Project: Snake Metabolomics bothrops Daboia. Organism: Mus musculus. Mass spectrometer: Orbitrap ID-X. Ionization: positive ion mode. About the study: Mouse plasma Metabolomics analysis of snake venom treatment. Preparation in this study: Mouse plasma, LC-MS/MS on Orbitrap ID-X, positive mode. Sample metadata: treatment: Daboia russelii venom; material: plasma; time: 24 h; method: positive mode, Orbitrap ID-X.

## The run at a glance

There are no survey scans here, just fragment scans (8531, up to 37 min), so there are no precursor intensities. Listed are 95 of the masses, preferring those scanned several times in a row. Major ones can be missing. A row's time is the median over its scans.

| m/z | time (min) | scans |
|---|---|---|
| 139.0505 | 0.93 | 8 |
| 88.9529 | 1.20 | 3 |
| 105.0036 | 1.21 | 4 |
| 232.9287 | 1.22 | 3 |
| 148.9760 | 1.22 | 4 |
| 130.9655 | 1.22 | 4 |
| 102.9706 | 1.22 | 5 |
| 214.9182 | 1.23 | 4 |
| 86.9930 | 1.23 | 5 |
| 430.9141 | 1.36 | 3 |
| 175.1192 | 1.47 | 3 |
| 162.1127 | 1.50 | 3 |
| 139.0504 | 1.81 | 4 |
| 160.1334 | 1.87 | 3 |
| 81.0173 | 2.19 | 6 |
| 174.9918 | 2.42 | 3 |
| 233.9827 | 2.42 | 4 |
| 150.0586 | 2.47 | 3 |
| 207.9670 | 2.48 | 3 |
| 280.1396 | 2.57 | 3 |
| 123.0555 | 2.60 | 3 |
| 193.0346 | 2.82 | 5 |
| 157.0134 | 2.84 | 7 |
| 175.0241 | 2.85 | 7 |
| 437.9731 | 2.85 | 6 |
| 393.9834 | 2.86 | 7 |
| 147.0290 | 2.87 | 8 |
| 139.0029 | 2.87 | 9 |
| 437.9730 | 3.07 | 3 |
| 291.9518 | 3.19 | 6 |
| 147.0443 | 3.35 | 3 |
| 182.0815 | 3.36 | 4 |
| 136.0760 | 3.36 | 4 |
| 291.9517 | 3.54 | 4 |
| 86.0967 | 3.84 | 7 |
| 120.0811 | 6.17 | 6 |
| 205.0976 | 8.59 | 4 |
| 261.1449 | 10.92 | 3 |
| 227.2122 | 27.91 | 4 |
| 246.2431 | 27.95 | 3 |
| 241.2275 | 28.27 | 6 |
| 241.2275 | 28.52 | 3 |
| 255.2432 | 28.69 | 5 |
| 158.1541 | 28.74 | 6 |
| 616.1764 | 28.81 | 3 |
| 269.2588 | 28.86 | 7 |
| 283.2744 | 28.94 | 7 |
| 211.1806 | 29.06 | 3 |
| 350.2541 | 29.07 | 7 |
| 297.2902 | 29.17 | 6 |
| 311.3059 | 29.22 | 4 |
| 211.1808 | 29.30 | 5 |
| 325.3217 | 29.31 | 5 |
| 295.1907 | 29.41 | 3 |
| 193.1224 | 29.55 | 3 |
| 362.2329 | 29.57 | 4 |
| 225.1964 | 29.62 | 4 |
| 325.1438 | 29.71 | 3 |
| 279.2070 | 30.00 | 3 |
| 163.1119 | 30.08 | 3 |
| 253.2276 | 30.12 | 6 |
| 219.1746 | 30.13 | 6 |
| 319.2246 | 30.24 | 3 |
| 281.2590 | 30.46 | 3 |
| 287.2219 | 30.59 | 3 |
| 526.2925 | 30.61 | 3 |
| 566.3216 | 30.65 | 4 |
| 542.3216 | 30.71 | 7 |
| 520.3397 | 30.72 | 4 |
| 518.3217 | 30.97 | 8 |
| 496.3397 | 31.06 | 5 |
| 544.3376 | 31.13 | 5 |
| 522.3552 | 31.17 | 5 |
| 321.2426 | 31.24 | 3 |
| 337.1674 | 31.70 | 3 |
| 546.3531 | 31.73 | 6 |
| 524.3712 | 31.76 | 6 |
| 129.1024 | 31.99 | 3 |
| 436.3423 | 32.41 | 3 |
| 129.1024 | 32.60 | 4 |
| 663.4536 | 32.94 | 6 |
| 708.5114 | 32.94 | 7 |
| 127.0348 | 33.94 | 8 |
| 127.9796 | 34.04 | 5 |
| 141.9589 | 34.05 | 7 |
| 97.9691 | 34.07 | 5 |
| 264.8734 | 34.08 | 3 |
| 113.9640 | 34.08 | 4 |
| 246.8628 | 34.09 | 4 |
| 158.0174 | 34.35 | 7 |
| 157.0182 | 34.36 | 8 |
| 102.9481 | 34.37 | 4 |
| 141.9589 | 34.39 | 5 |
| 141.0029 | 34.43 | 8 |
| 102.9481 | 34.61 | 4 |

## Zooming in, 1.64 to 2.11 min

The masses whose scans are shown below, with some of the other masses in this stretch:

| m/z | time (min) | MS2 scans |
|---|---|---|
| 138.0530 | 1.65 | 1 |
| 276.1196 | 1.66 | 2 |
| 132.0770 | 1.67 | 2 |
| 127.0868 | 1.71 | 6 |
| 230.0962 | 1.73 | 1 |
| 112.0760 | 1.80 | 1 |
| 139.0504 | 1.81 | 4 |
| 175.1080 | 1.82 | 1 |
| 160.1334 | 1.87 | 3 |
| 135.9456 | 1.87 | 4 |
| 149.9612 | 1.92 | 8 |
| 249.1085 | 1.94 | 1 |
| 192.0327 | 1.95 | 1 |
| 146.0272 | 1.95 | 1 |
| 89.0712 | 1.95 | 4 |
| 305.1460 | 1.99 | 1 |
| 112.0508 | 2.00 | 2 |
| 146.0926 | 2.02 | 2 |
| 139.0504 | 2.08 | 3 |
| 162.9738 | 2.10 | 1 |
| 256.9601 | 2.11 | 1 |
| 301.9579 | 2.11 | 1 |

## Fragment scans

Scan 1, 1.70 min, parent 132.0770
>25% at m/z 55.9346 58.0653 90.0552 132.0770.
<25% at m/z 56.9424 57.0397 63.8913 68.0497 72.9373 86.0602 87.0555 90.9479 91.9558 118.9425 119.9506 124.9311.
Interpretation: Fragments: 90.0552 C3H8NO2+, 87.0555 C3H7N2O+, 58.0653 C3H8N+. [M+H]+ of C4H9N3O2, probably Creatine, CN(CC(=O)O)C(=N)N.
Candidates for C4H9N3O2 [M+H]+, with the chance of each: Creatine, CN(CC(=O)O)C(=N)N 74%; other 26%

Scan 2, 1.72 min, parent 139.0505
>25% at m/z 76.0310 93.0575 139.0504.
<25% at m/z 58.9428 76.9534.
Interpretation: Likely formula C6H6N2O2 ([M+H]+, ion C6H7N2O2+).

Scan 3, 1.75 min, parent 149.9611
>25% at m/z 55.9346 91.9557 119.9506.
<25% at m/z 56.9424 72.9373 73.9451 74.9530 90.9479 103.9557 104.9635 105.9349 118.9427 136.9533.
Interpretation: Reads as inorganic or metal-containing ion.

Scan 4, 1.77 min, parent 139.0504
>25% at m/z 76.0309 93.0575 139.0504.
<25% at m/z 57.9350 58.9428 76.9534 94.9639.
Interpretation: Likely formula C6H6N2O2 ([M+H]+, ion C6H7N2O2+).

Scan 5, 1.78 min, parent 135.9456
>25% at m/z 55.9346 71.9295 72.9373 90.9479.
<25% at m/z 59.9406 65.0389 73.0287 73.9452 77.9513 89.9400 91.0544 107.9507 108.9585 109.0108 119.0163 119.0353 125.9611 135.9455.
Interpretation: Reads as inorganic or metal-containing ion.

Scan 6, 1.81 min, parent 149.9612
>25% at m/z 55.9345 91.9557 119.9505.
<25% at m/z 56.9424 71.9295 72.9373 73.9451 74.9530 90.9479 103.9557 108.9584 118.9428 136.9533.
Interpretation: Reads as inorganic or metal-containing ion.

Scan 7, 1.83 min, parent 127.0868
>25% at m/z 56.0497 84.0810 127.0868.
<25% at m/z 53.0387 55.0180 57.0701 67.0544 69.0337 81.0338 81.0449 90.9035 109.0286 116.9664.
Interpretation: Mass differences fit HNCO to 84.0810. Likely formula C6H10N2O ([M+H]+, ion C6H11N2O+).
Candidates for C6H10N2O [M+H]+, with the chance of each: C=CC1NC(=O)NC1C (in silico) 14%; 4-ethyl-5,6-dihydro-1H-pyrimidin-2-one, CCC1=NC(=O)NCC1 10%; 5-ethyl-3,4-dihydro-1H-pyrimidin-2-one, CCC1=CNC(=O)NC1 6%; 5-ethyl-4-methyl-1,3-oxazol-2-amine, CCc1oc(N)nc1C 4%; 4-ethyl-5-methyl-1,3-oxazol-2-amine, CCc1nc(N)oc1C 4%; other 62%

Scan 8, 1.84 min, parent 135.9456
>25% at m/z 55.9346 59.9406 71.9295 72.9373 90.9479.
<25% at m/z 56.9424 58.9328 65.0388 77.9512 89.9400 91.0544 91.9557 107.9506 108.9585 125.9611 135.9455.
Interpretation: Reads as inorganic or metal-containing ion.

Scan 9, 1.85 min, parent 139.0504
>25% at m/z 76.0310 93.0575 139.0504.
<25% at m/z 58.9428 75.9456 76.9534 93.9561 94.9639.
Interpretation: Likely formula C6H6N2O2 ([M+H]+, ion C6H7N2O2+).

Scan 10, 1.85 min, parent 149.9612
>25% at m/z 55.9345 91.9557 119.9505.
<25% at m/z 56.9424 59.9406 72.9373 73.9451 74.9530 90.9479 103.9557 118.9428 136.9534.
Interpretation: Reads as inorganic or metal-containing ion.

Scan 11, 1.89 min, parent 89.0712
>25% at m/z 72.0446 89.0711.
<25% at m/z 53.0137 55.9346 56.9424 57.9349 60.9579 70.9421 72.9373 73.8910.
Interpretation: Mass differences fit NH3 to 72.0446. Likely formula C3H8N2O ([M+H]+, ion C3H9N2O+).
Candidates for C3H8N2O [M+H]+, with the chance of each: 1,1-Dimethylurea, CN(C)C(N)=O 15%; ethylurea, CCNC(N)=O 8%; alaninamide, CC(N)C(N)=O 6%; beta-alaninamide, NCCC(N)=O 5%; other 66%

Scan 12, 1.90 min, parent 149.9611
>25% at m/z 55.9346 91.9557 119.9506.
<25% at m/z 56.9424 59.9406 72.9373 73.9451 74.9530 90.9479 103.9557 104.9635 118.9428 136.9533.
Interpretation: Reads as inorganic or metal-containing ion.

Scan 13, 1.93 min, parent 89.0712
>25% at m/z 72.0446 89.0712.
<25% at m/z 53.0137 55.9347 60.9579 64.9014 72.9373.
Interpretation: Mass differences fit NH3 to 72.0446. Likely formula C3H8N2O ([M+H]+, ion C3H9N2O+).
Candidates for C3H8N2O [M+H]+, with the chance of each: 1,1-Dimethylurea, CN(C)C(N)=O 14%; ethylurea, CCNC(N)=O 8%; alaninamide, CC(N)C(N)=O 6%; beta-alaninamide, NCCC(N)=O 5%; other 67%

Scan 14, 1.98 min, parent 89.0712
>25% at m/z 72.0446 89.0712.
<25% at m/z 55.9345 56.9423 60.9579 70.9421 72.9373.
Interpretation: Mass differences fit NH3 to 72.0446. Likely formula C3H8N2O ([M+H]+, ion C3H9N2O+).
Candidates for C3H8N2O [M+H]+, with the chance of each: 1,1-Dimethylurea, CN(C)C(N)=O 15%; ethylurea, CCNC(N)=O 8%; alaninamide, CC(N)C(N)=O 6%; beta-alaninamide, NCCC(N)=O 5%; other 66%

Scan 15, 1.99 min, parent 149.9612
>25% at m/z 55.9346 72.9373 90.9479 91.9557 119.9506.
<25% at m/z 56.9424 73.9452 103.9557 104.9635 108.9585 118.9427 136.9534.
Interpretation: Reads as inorganic or metal-containing ion.

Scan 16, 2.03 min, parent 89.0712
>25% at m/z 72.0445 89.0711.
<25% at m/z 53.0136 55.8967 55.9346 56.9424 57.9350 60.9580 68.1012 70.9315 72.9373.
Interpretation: Mass differences fit NH3 to 72.0445. Likely formula C3H8N2O ([M+H]+, ion C3H9N2O+).
Candidates for C3H8N2O [M+H]+, with the chance of each: 1,1-Dimethylurea, CN(C)C(N)=O 15%; ethylurea, CCNC(N)=O 8%; alaninamide, CC(N)C(N)=O 6%; beta-alaninamide, NCCC(N)=O 5%; other 66%

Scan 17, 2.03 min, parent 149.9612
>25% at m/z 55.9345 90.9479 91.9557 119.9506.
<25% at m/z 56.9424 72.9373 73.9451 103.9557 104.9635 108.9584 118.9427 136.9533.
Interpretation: Reads as inorganic or metal-containing ion.

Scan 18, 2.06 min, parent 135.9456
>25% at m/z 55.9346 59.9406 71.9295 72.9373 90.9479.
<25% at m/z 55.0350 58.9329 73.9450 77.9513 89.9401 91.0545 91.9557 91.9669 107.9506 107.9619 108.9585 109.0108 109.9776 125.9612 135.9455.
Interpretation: Reads as inorganic or metal-containing ion.

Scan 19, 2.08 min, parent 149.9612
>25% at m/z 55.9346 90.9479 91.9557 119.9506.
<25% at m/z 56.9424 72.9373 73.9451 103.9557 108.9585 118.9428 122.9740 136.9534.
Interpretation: Reads as inorganic or metal-containing ion.

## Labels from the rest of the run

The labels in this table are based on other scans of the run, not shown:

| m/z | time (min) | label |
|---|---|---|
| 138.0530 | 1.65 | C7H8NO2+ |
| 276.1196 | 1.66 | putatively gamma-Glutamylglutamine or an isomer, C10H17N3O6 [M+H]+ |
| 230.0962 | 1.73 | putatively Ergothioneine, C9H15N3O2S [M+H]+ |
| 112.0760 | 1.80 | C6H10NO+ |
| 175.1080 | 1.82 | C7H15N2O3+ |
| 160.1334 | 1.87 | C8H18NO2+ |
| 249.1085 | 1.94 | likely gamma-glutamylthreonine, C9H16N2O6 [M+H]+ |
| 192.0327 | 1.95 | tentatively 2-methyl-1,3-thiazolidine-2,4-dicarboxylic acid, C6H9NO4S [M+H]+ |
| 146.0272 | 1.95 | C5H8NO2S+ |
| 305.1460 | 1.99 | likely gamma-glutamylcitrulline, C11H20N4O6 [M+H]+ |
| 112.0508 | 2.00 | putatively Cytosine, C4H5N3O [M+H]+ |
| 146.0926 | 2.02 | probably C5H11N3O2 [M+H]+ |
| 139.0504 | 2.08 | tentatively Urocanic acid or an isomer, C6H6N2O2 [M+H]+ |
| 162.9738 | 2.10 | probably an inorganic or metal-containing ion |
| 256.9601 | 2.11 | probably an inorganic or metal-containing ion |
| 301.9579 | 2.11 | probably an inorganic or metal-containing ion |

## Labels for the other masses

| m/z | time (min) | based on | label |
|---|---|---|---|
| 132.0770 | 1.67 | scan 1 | likely Creatine, C4H9N3O2 [M+H]+ |
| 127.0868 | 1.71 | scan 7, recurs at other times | probably C6H10N2O [M+H]+ (perhaps background, or a peak's tail) |
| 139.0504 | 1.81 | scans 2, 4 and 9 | probably C6H6N2O2 [M+H]+ |
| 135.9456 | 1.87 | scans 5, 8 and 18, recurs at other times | probably an inorganic or metal-containing ion (perhaps background, or a peak's tail) |
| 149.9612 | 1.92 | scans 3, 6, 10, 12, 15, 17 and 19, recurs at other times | probably an inorganic or metal-containing ion (perhaps background, or a peak's tail) |
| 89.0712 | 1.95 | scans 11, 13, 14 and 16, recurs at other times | probably C3H8N2O [M+H]+ (perhaps background, or a peak's tail) |